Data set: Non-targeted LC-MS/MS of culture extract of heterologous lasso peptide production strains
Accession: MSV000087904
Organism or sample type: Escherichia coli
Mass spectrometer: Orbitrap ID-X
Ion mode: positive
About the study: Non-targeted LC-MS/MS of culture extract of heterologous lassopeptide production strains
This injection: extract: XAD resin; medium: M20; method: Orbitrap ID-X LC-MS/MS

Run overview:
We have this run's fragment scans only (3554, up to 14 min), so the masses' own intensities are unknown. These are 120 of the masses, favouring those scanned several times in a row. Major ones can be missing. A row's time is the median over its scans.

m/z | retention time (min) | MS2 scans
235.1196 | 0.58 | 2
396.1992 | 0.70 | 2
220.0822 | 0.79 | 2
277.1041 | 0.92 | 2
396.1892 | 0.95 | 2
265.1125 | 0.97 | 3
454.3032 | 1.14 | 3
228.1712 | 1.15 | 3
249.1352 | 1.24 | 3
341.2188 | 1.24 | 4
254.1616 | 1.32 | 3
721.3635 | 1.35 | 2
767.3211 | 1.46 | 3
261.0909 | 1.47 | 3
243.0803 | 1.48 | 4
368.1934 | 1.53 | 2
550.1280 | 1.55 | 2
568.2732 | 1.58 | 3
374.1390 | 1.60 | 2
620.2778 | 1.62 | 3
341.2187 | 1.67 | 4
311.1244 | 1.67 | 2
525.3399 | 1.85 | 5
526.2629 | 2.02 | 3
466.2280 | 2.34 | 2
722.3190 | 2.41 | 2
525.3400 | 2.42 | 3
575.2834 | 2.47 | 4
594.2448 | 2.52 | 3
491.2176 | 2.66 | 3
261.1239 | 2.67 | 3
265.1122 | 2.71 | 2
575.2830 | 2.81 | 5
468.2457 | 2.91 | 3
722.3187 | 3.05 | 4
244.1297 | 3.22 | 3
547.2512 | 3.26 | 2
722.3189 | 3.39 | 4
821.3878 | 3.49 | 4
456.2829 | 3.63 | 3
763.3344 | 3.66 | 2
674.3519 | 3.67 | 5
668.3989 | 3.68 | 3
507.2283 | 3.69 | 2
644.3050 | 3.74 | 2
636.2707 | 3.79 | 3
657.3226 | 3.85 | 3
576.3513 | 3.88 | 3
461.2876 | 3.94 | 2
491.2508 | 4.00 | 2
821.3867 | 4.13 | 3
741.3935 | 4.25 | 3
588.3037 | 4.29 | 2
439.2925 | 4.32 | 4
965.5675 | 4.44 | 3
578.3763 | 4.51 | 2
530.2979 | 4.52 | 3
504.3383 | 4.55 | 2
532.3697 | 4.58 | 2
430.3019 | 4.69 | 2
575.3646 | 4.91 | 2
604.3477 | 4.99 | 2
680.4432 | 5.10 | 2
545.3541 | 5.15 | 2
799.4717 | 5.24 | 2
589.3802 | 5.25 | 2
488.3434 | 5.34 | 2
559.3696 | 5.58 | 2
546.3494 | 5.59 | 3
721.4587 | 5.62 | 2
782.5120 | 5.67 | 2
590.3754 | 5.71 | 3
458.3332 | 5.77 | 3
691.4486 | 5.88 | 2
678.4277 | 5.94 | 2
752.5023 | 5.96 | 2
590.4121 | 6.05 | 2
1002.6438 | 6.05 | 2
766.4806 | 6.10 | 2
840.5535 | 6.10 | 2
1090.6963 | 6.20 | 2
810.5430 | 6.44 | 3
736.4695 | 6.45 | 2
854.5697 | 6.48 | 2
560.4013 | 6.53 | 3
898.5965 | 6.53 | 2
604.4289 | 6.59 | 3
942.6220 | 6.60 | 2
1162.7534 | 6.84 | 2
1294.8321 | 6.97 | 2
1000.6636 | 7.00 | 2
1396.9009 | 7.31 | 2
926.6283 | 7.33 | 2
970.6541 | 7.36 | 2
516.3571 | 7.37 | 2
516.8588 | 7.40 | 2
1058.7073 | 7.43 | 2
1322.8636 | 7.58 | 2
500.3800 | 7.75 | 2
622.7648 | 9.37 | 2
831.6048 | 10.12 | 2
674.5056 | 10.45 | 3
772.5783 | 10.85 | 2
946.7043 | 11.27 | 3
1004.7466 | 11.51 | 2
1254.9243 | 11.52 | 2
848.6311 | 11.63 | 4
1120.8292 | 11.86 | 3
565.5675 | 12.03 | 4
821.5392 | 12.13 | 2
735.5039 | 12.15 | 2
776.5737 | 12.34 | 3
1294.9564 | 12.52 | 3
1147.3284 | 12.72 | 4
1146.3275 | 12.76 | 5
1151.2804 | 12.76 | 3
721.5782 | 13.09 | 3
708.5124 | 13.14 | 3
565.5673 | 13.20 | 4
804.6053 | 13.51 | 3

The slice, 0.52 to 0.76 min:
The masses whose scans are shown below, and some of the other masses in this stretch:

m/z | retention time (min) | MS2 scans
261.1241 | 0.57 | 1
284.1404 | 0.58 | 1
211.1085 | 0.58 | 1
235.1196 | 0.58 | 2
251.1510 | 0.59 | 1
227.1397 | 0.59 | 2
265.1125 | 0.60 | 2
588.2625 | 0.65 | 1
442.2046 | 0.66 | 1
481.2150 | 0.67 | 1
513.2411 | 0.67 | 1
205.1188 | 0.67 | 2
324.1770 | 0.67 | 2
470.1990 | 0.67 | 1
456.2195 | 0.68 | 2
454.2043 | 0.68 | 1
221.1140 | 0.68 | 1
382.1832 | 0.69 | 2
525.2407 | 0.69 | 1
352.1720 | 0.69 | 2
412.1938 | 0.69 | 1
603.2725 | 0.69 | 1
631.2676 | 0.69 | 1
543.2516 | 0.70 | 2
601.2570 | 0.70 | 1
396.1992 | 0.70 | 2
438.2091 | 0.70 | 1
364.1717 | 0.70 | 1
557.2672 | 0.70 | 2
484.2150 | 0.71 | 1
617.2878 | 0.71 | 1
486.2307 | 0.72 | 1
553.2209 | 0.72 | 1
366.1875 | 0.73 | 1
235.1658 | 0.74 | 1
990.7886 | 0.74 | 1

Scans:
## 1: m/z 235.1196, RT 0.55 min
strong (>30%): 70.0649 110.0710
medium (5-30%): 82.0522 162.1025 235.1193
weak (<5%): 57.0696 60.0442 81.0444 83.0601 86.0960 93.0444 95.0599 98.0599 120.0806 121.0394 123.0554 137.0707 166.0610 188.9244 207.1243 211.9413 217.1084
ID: Neutral formula C11H14N4O2 ([M+H]+); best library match Cyclo(his-pro), SMILES O=C1NC(Cc2cnc[nH]2)C(=O)N2CCCC12. Belongs to Carboxylic acids and derivatives.
Fragment ions: 70.0649: C4H8N+; 81.0444: C4H5N2+; 83.0601: C4H7N2+; 93.0444: C5H5N2+; 95.0599: C5H7N2+; 98.0599: C5H8NO+; 110.0710: C5H8N3+; 121.0394: C6H5N2O+; 123.0554: C6H7N2O+; 137.0707: C7H9N2O+ loss of C4H6N2O; 162.1025: C9H12N3+ loss of C2H3NO2; 166.0610: C7H8N3O2+ loss of C4H7N; 207.1243: C10H15N4O+ loss of CO; 217.1084: C11H13N4O+ loss of H2O; 235.1193: C11H15N4O2+ (precursor)

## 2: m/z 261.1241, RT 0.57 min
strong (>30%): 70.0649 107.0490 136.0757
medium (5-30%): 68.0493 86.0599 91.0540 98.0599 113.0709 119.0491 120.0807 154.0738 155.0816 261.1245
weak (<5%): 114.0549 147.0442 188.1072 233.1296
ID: C14H16N2O3, seen as [M+H]+. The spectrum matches cyclo(tyrosyl-prolyl), O=C1C(Cc2ccc(O)cc2)N=C(O)C2CCCN12 (MSI level 2). Belongs to Carboxylic acids and derivatives.
Fragment ions: 70.0649: C4H8N+ pyrrolinium (proline/pyrrolidine immonium); 98.0599: C5H8NO+; 107.0490: C7H7O+ hydroxybenzyl; 113.0709: C5H9N2O+; 119.0491: C8H7O+; 136.0757: C8H10NO+ tyrosine immonium; 147.0442: C9H7O2+; 155.0816: C7H11N2O2+ (piece *C1N=C(O)C2CCCN2C1=O); 188.1072: C12H14NO+ loss of C2H3NO2; 233.1296: C13H17N2O2+ loss of CO; 261.1245: C14H17N2O3+ (precursor)

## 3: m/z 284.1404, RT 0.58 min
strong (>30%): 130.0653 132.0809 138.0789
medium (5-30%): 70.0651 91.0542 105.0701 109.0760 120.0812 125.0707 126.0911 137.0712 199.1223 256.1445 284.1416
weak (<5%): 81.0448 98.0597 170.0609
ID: [M+H]+ of C16H17N3O2; a weak lead is cyclo(L-Trp-L-Pro), O=C1NC(Cc2c[nH]c3ccccc23)C(=O)N2CCCC12 or something close to it. Likely class: Carboxylic acids and derivatives.
Fragment ions: 70.0651: C4H8N+; 81.0448: C4H5N2+; 91.0542: C7H7+; 98.0597: C5H8NO+; 105.0701: C8H9+; 109.0760: C6H9N2+; 120.0812: C8H10N+; 125.0707: C6H9N2O+; 126.0911: C7H12NO+; 130.0653: C9H8N+; 132.0809: C9H10N+; 137.0712: C7H9N2O+; 138.0789: C7H10N2O+•; 170.0609: C11H8NO+; 199.1223: C13H15N2+ loss of C3H3NO2; 256.1445: C15H18N3O+ loss of CO; 284.1416: C16H18N3O2+ (precursor)

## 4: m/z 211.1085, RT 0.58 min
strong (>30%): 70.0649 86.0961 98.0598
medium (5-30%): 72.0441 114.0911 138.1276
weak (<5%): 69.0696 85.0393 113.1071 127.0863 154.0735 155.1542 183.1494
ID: Ion C10H15N2O3+, likely [M+H]+ of C10H14N2O3; structure open. Likely class: Carboxylic acids and derivatives.
Fragment ions: 70.0649: C4H8N+; 72.0441: C3H6NO+; 86.0961: C5H12N+; 98.0598: C5H8NO+; 114.0911: C6H12NO+ loss of C4H3NO2
Candidates for C10H14N2O3 [M+H]+, with the chance of each: Cyclic-Pro-hyp, O=C1C2CC(O)CN2C(=O)C2CCCN12: 0.35; something else: 0.65

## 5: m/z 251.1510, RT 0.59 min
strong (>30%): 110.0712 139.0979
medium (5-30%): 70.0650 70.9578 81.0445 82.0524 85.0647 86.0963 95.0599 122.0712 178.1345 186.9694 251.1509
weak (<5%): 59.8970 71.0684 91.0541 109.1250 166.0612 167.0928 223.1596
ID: Ion C12H19N4O2+, likely [M+H]+ of C12H18N4O2; structure open. Likely class: Carboxylic acids and derivatives.
Fragment ions: 70.0650: C4H8N+; 81.0445: C4H5N2+; 85.0647: C5H9O+; 86.0963: C5H12N+; 95.0599: C5H7N2+; 110.0712: C5H8N3+; 122.0712: C6H8N3+; 139.0979: C6H11N4+; 166.0612: C7H8N3O2+ loss of C5H11N; 167.0928: C7H11N4O+ loss of C5H8O; 178.1345: C10H16N3+ loss of C2H3NO2; 251.1509: C12H19N4O2+ (precursor)
Candidates, with the chance of each: Cyclo(histidyl-leucyl), CC(C)CC1NC(=O)C(Cc2cnc[nH]2)NC1=O as [M+H]+: 0.30; Histidinyl-Leucine, CC(C)CC(NC(=O)C(N)Cc1c[nH]cn1)C(=O)O as [M+H-H2O]+: 0.04; CCC(C)C1NC(=O)C(Cc2cnc[nH]2)NC1=O as [M+H]+ (in silico): 0.03; something else: 0.63

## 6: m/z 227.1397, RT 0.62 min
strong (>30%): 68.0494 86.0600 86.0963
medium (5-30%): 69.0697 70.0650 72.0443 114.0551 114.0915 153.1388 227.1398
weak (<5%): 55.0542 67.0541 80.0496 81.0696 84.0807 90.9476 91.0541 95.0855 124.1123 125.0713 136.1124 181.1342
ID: C11H18N2O3, [M+H]+: cyclo(L-Leu-L-4-Hyp) or an isomer (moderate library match). CC(C)CC1NC(=O)C2CC(O)CN2C1=O. Belongs to Carboxylic acids and derivatives.
Fragment ions: 67.0541: C5H7+; 68.0494: C4H6N+; 69.0697: C5H9+; 70.0650: C4H8N+; 72.0443: C3H6NO+; 80.0496: C5H6N+; 81.0696: C6H9+; 86.0600: C4H8NO+; 86.0963: C5H12N+; 114.0551: C5H8NO2+; 114.0915: C6H12NO+; 124.1123: C8H14N+; 136.1124: C9H14N+ loss of C2H5NO3; 153.1388: C9H17N2+ loss of C2H2O3; 181.1342: C10H17N2O+ loss of CH2O2; 227.1398: C11H19N2O3+ (precursor)

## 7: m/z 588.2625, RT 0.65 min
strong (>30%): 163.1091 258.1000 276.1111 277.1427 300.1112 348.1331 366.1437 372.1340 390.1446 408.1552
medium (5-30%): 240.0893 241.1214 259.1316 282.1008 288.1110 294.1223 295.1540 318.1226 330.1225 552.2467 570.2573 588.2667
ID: No annotation.

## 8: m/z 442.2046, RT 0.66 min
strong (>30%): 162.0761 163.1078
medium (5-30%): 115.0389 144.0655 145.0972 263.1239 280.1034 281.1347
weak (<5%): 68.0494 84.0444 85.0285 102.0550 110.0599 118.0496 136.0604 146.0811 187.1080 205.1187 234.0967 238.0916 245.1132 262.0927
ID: Ion C16H32N3O11+, likely [M+H]+ of C16H31N3O11; structure open. Likely class: Organooxygen compounds.
Fragment ions: 115.0389: C5H7O3+; 144.0655: C6H10NO3+; 145.0972: C6H13N2O2+; 162.0761: C6H12NO4+; 163.1078: C6H15N2O3+; 263.1239: C10H19N2O6+; 280.1034: C10H18NO8+; 281.1347: C10H21N2O7+

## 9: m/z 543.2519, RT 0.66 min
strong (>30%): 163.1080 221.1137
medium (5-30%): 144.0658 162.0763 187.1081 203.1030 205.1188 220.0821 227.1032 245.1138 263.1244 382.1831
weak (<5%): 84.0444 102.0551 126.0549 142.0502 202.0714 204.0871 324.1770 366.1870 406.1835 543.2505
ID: Ion C20H39N4O13+, likely [M+H]+ of C20H38N4O13; structure open. Likely class: Organooxygen compounds.
Fragment ions: 144.0658: C6H10NO3+; 162.0763: C6H12NO4+; 163.1080: C6H15N2O3+; 187.1081: C8H15N2O3+; 202.0714: C8H12NO5+; 203.1030: C8H15N2O4+; 205.1188: C8H17N2O4+; 220.0821: C8H14NO6+; 221.1137: C8H17N2O5+; 227.1032: C10H15N2O4+; 245.1138: C10H17N2O5+; 263.1244: C10H19N2O6+; 324.1770: C12H26N3O7+; 382.1831: C14H28N3O9+; 543.2505: C20H39N4O13+ (precursor)

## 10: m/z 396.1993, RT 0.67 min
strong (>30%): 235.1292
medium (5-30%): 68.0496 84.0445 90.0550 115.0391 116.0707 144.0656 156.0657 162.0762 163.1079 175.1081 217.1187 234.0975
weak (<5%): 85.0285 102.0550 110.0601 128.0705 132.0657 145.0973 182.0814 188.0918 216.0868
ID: Low-mass fragments fit 163.1079 C6H15N2O3+, 162.0762 C6H12NO4+, 156.0657 C7H10NO3+, 144.0656 C6H10NO3+, 116.0707 C5H10NO2+, 115.0391 C5H7O3+, 90.0550 C3H8NO2+, 84.0445 C4H6NO+, 68.0496 C4H6N+. Candidate ion formulas, none certain: C15H30N3O9+ 0.13.

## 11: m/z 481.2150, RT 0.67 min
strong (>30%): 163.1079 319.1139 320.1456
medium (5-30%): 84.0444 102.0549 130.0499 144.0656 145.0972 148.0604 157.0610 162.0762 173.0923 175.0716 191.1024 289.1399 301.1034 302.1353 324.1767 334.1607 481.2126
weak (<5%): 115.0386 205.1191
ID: Ion C18H33N4O11+, likely [M+H]+ of C18H32N4O11; structure open.
Fragment ions: 84.0444: C4H6NO+; 102.0549: C4H8NO2+; 115.0386: C5H7O3+; 130.0499: C5H8NO3+; 144.0656: C6H10NO3+; 145.0972: C6H13N2O2+; 148.0604: C5H10NO4+; 157.0610: C6H9N2O3+; 162.0762: C6H12NO4+; 163.1079: C6H15N2O3+; 173.0923: C7H13N2O3+; 175.0716: C6H11N2O4+; 191.1024: C7H15N2O4+; 205.1191: C8H17N2O4+; 289.1399: C12H21N2O6+; 301.1034: C12H17N2O7+; 302.1353: C12H20N3O6+; 319.1139: C12H19N2O8+; 320.1456: C12H22N3O7+; 324.1767: C12H26N3O7+; 334.1607: C13H24N3O7+; 481.2126: C18H33N4O11+ (precursor)

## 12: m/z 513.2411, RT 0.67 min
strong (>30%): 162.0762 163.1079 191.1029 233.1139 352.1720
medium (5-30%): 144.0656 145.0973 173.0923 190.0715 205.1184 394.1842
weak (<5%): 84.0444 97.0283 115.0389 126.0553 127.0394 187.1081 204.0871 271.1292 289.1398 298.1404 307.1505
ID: Ion C19H37N4O12+, likely [M+H]+ of C19H36N4O12; structure open. Likely class: Organooxygen compounds.
Fragment ions: 84.0444: C4H6NO+; 144.0656: C6H10NO3+; 145.0973: C6H13N2O2+; 162.0762: C6H12NO4+; 163.1079: C6H15N2O3+; 173.0923: C7H13N2O3+; 190.0715: C7H12NO5+; 191.1029: C7H15N2O4+; 205.1184: C8H17N2O4+; 233.1139: C9H17N2O5+; 289.1398: C12H21N2O6+; 352.1720: C13H26N3O8+

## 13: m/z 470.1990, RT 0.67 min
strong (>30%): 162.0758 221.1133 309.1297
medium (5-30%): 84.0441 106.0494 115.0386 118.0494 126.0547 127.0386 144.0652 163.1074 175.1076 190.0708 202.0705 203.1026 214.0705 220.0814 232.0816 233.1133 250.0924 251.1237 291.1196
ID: Ion formula probably C17H32N3O12+.
Fragment ions: 84.0441: C4H6NO+; 106.0494: C3H8NO3+; 115.0386: C5H7O3+; 118.0494: C4H8NO3+; 126.0547: C6H8NO2+; 127.0386: C6H7O3+; 144.0652: C6H10NO3+; 162.0758: C6H12NO4+; 163.1074: C6H15N2O3+; 175.1076: C7H15N2O3+; 190.0708: C7H12NO5+; 202.0705: C8H12NO5+; 203.1026: C8H15N2O4+; 214.0705: C9H12NO5+; 220.0814: C8H14NO6+; 221.1133: C8H17N2O5+; 232.0816: C9H14NO6+; 233.1133: C9H17N2O5+; 250.0924: C9H16NO7+; 251.1237: C9H19N2O6+; 291.1196: C11H19N2O7+; 309.1297: C11H21N2O8+

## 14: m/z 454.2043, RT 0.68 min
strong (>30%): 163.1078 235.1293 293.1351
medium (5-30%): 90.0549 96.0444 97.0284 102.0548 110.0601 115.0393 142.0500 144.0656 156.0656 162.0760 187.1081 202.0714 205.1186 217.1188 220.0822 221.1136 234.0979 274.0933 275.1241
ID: Ion C17H32N3O11+, likely [M+H]+ of C17H31N3O11; structure open.
Fragment ions: 90.0549: C3H8NO2+; 96.0444: C5H6NO+; 97.0284: C5H5O2+; 102.0548: C4H8NO2+; 110.0601: C6H8NO+; 115.0393: C5H7O3+; 142.0500: C6H8NO3+; 144.0656: C6H10NO3+; 156.0656: C7H10NO3+; 162.0760: C6H12NO4+; 163.1078: C6H15N2O3+; 187.1081: C8H15N2O3+; 202.0714: C8H12NO5+; 205.1186: C8H17N2O4+; 217.1188: C9H17N2O4+; 220.0822: C8H14NO6+; 221.1136: C8H17N2O5+; 234.0979: C9H16NO6+; 235.1293: C9H19N2O5+; 274.0933: C11H16NO7+; 275.1241: C11H19N2O6+; 293.1351: C11H21N2O7+
Candidates for C17H31N3O11 [M+H]+, with the chance of each: 3''-Oxogentamicin A2, NC1CC(N)C(OC2OC(CO)C(O)C(O)C2N)C(O)C1OC1OCC(O)C(=O)C1O: 0.13; something else: 0.87

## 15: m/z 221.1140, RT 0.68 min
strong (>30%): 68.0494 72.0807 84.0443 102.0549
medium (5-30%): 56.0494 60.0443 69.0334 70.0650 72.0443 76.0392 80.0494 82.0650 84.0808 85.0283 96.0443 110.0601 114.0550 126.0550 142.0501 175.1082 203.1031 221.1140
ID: Ion formula C8H17N2O5+; adduct and structure open.
Fragment ions: 56.0494: C3H6N+; 60.0443: C2H6NO+; 68.0494: C4H6N+; 69.0334: C4H5O+; 70.0650: C4H8N+; 72.0443: C3H6NO+; 72.0807: C4H10N+; 76.0392: C2H6NO2+; 80.0494: C5H6N+; 82.0650: C5H8N+; 84.0443: C4H6NO+; 84.0808: C5H10N+; 85.0283: C4H5O2+; 96.0443: C5H6NO+; 102.0549: C4H8NO2+; 110.0601: C6H8NO+; 114.0550: C5H8NO2+; 126.0550: C6H8NO2+; 142.0501: C6H8NO3+; 175.1082: C7H15N2O3+ loss of CH2O2; 203.1031: C8H15N2O4+ loss of H2O; 221.1140: C8H17N2O5+ (precursor)

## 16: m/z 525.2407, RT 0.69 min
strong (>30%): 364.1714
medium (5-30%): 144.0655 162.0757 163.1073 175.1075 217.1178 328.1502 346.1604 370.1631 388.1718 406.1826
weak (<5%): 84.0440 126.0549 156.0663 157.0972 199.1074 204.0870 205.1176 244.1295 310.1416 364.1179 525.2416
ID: Ion formula C20H37N4O12+; adduct and structure open. Another ion of the same compound would help confirm this.
Fragment ions: 84.0440: C4H6NO+; 144.0655: C6H10NO3+; 162.0757: C6H12NO4+; 163.1073: C6H15N2O3+; 175.1075: C7H15N2O3+; 217.1178: C9H17N2O4+; 328.1502: C14H22N3O6+; 346.1604: C14H24N3O7+; 364.1714: C14H26N3O8+; 388.1718: C16H26N3O8+; 406.1826: C16H28N3O9+; 525.2416: C20H37N4O12+ (precursor)

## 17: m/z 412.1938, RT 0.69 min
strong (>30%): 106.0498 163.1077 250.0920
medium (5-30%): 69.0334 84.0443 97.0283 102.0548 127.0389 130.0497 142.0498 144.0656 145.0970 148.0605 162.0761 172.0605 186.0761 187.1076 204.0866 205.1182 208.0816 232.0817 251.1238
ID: Low-mass fragments fit 163.1077 C6H15N2O3+, 162.0761 C6H12NO4+, 148.0605 C5H10NO4+, 145.0970 C6H13N2O2+, 144.0656 C6H10NO3+, 142.0498 C6H8NO3+, 130.0497 C5H8NO3+, 127.0389 C6H7O3+, 106.0498 C3H8NO3+, 102.0548 C4H8NO2+, 97.0283 C5H5O2+, 84.0443 C4H6NO+, 69.0334 C4H5O+.

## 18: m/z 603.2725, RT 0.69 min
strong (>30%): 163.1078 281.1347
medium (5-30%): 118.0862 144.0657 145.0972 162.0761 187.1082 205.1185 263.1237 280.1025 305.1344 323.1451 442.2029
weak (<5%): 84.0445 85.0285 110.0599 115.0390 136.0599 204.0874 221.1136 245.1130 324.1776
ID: Low-mass fragments fit 163.1078 C6H15N2O3+, 162.0761 C6H12NO4+, 145.0972 C6H13N2O2+, 144.0657 C6H10NO3+, 118.0862 C5H12NO2+.

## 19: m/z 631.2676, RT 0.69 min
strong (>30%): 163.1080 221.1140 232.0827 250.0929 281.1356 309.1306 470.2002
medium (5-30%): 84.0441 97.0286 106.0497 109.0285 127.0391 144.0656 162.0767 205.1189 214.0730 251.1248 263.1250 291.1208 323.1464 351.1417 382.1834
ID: Low-mass fragments fit 163.1080 C6H15N2O3+, 144.0656 C6H10NO3+, 127.0391 C6H7O3+, 109.0285 C6H5O2+, 106.0497 C3H8NO3+, 97.0286 C5H5O2+, 84.0441 C4H6NO+.

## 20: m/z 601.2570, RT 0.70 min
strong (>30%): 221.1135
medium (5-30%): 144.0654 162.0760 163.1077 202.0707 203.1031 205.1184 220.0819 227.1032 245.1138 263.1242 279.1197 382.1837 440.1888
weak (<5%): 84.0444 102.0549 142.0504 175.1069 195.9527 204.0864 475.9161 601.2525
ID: Low-mass fragments fit 163.1077 C6H15N2O3+, 144.0654 C6H10NO3+. Candidate ion formulas, none certain: C22H41N4O15+ 0.48.

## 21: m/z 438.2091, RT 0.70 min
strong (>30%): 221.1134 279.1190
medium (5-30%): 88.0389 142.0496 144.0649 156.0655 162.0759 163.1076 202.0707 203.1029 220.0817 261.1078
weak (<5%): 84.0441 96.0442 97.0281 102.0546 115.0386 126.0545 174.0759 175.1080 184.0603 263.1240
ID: Ion formula probably C17H32N3O10+.
Fragment ions: 88.0389: C3H6NO2+; 97.0281: C5H5O2+; 102.0546: C4H8NO2+; 115.0386: C5H7O3+; 126.0545: C6H8NO2+; 142.0496: C6H8NO3+; 144.0649: C6H10NO3+; 156.0655: C7H10NO3+; 162.0759: C6H12NO4+; 163.1076: C6H15N2O3+; 175.1080: C7H15N2O3+; 184.0603: C8H10NO4+; 202.0707: C8H12NO5+; 203.1029: C8H15N2O4+; 220.0817: C8H14NO6+; 221.1134: C8H17N2O5+; 261.1078: C10H17N2O6+; 279.1190: C10H19N2O7+

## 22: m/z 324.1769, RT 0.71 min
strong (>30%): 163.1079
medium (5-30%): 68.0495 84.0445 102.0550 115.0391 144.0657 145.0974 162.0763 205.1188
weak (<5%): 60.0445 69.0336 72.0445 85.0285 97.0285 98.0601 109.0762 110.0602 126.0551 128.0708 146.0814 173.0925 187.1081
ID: Ion C12H26N3O7+, likely [M+H]+ of C12H25N3O7; structure open. Likely class: Organooxygen compounds.
Fragment ions: 68.0495: C4H6N+; 84.0445: C4H6NO+; 85.0285: C4H5O2+; 102.0550: C4H8NO2+; 115.0391: C5H7O3+; 144.0657: C6H10NO3+; 145.0974: C6H13N2O2+; 162.0763: C6H12NO4+; 163.1079: C6H15N2O3+; 205.1188: C8H17N2O4+
Candidates for C12H25N3O7 [M+H]+, with the chance of each: 4-O-(6-Amino-6-deoxy-glucopyranosyl)-2-deoxy-streptamine, NCC1OC(OC2C(N)CC(N)C(O)C2O)C(O)C(O)C1O: 0.27; Paromamine, NC1CC(N)C(OC2OC(CO)C(O)C(O)C2N)C(O)C1O: 0.21; Tobramycin, fragment AB or degraded, NC1CC(N)C(OC2OC(CO)C(O)C(N)C2O)C(O)C1O: 0.10; something else: 0.42

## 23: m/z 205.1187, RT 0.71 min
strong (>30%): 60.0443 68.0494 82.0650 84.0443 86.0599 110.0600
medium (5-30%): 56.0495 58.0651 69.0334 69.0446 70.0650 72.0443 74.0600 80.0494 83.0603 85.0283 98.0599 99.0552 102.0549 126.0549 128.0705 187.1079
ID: Ion formula C8H17N2O4+; adduct and structure open.
Fragment ions: 56.0495: C3H6N+; 58.0651: C3H8N+; 60.0443: C2H6NO+; 68.0494: C4H6N+; 69.0334: C4H5O+; 69.0446: C3H5N2+; 70.0650: C4H8N+; 72.0443: C3H6NO+; 74.0600: C3H8NO+; 80.0494: C5H6N+; 82.0650: C5H8N+; 83.0603: C4H7N2+; 84.0443: C4H6NO+; 85.0283: C4H5O2+; 86.0599: C4H8NO+; 98.0599: C5H8NO+; 99.0552: C4H7N2O+; 102.0549: C4H8NO2+; 110.0600: C6H8NO+; 126.0549: C6H8NO2+; 128.0705: C6H10NO2+ loss of C2H7NO2; 187.1079: C8H15N2O3+ loss of H2O

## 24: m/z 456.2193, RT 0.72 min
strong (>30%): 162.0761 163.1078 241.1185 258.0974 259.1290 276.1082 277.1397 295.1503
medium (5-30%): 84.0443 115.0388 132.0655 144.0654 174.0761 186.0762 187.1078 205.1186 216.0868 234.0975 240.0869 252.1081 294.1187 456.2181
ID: Ion formula C17H34N3O11+; adduct and structure open. Likely class: Organooxygen compounds.
Fragment ions: 84.0443: C4H6NO+; 115.0388: C5H7O3+; 132.0655: C5H10NO3+; 144.0654: C6H10NO3+; 162.0761: C6H12NO4+; 163.1078: C6H15N2O3+; 174.0761: C7H12NO4+; 186.0762: C8H12NO4+; 187.1078: C8H15N2O3+; 205.1186: C8H17N2O4+; 216.0868: C9H14NO5+; 234.0975: C9H16NO6+; 240.0869: C11H14NO5+; 241.1185: C11H17N2O4+; 252.1081: C9H18NO7+; 259.1290: C11H19N2O5+; 276.1082: C11H18NO7+; 277.1397: C11H21N2O6+; 294.1187: C11H20NO8+; 295.1503: C11H23N2O7+; 456.2181: C17H34N3O11+ (precursor)

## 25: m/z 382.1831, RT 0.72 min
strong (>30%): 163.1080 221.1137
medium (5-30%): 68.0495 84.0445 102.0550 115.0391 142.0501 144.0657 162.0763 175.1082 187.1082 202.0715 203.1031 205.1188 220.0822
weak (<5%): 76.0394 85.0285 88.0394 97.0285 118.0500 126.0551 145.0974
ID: Ion formula probably C14H28N3O9+.
Fragment ions: 68.0495: C4H6N+; 76.0394: C2H6NO2+; 84.0445: C4H6NO+; 85.0285: C4H5O2+; 88.0394: C3H6NO2+; 102.0550: C4H8NO2+; 115.0391: C5H7O3+; 118.0500: C4H8NO3+; 126.0551: C6H8NO2+; 142.0501: C6H8NO3+; 144.0657: C6H10NO3+; 145.0974: C6H13N2O2+; 162.0763: C6H12NO4+; 163.1080: C6H15N2O3+; 175.1082: C7H15N2O3+; 187.1082: C8H15N2O3+; 202.0715: C8H12NO5+; 203.1031: C8H15N2O4+; 205.1188: C8H17N2O4+; 220.0822: C8H14NO6+; 221.1137: C8H17N2O5+

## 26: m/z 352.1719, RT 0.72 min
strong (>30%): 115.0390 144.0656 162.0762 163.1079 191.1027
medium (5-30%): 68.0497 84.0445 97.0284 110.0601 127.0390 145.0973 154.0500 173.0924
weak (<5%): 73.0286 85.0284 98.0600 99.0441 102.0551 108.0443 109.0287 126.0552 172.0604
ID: Ion C13H26N3O8+, likely [M+H]+ of C13H25N3O8; structure open. Likely class: Organooxygen compounds.
Fragment ions: 68.0497: C4H6N+; 84.0445: C4H6NO+; 85.0284: C4H5O2+; 97.0284: C5H5O2+; 109.0287: C6H5O2+; 110.0601: C6H8NO+; 115.0390: C5H7O3+; 126.0552: C6H8NO2+; 127.0390: C6H7O3+; 144.0656: C6H10NO3+; 145.0973: C6H13N2O2+; 154.0500: C7H8NO3+; 162.0762: C6H12NO4+; 163.1079: C6H15N2O3+; 173.0924: C7H13N2O3+; 191.1027: C7H15N2O4+

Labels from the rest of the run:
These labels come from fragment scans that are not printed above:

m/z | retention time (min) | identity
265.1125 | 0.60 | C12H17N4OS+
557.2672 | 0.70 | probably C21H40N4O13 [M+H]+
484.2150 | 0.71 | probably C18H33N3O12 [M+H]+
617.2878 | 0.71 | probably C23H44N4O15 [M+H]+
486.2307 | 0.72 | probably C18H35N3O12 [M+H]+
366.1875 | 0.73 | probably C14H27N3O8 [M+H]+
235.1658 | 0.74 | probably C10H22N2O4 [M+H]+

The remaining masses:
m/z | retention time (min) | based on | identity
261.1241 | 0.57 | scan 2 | putatively cyclo(tyrosyl-prolyl), C14H16N2O3 [M+H]+
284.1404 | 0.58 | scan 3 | tentatively cyclo(L-Trp-L-Pro) or an isomer, C16H17N3O2 [M+H]+
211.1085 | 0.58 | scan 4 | probably C10H14N2O3 [M+H]+
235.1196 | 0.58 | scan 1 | putatively Cyclo(his-pro), C11H14N4O2 [M+H]+
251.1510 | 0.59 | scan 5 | probably C12H18N4O2 [M+H]+
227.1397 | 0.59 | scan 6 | tentatively cyclo(L-Leu-L-4-Hyp) or an isomer, C11H18N2O3 [M+H]+
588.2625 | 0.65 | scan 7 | unlabelled
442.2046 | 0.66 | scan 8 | probably C16H31N3O11 [M+H]+
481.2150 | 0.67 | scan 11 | probably C18H32N4O11 [M+H]+
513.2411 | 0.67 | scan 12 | probably C19H36N4O12 [M+H]+
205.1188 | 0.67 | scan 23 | C8H17N2O4+
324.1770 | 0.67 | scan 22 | probably C12H25N3O7 [M+H]+
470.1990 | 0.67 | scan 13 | tentatively C17H32N3O12+
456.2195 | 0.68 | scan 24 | C17H34N3O11+
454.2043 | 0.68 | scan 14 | probably C17H31N3O11 [M+H]+
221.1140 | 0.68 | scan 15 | C8H17N2O5+
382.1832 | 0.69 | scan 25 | tentatively C14H28N3O9+
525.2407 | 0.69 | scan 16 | probably C20H37N4O12+
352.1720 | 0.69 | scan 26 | probably C13H25N3O8 [M+H]+
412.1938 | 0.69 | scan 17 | unlabelled
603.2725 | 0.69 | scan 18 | unlabelled
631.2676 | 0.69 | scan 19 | unlabelled
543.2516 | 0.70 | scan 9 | probably C20H38N4O13 [M+H]+
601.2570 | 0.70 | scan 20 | unlabelled
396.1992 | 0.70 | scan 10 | unlabelled
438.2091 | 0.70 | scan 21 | tentatively C17H32N3O10+
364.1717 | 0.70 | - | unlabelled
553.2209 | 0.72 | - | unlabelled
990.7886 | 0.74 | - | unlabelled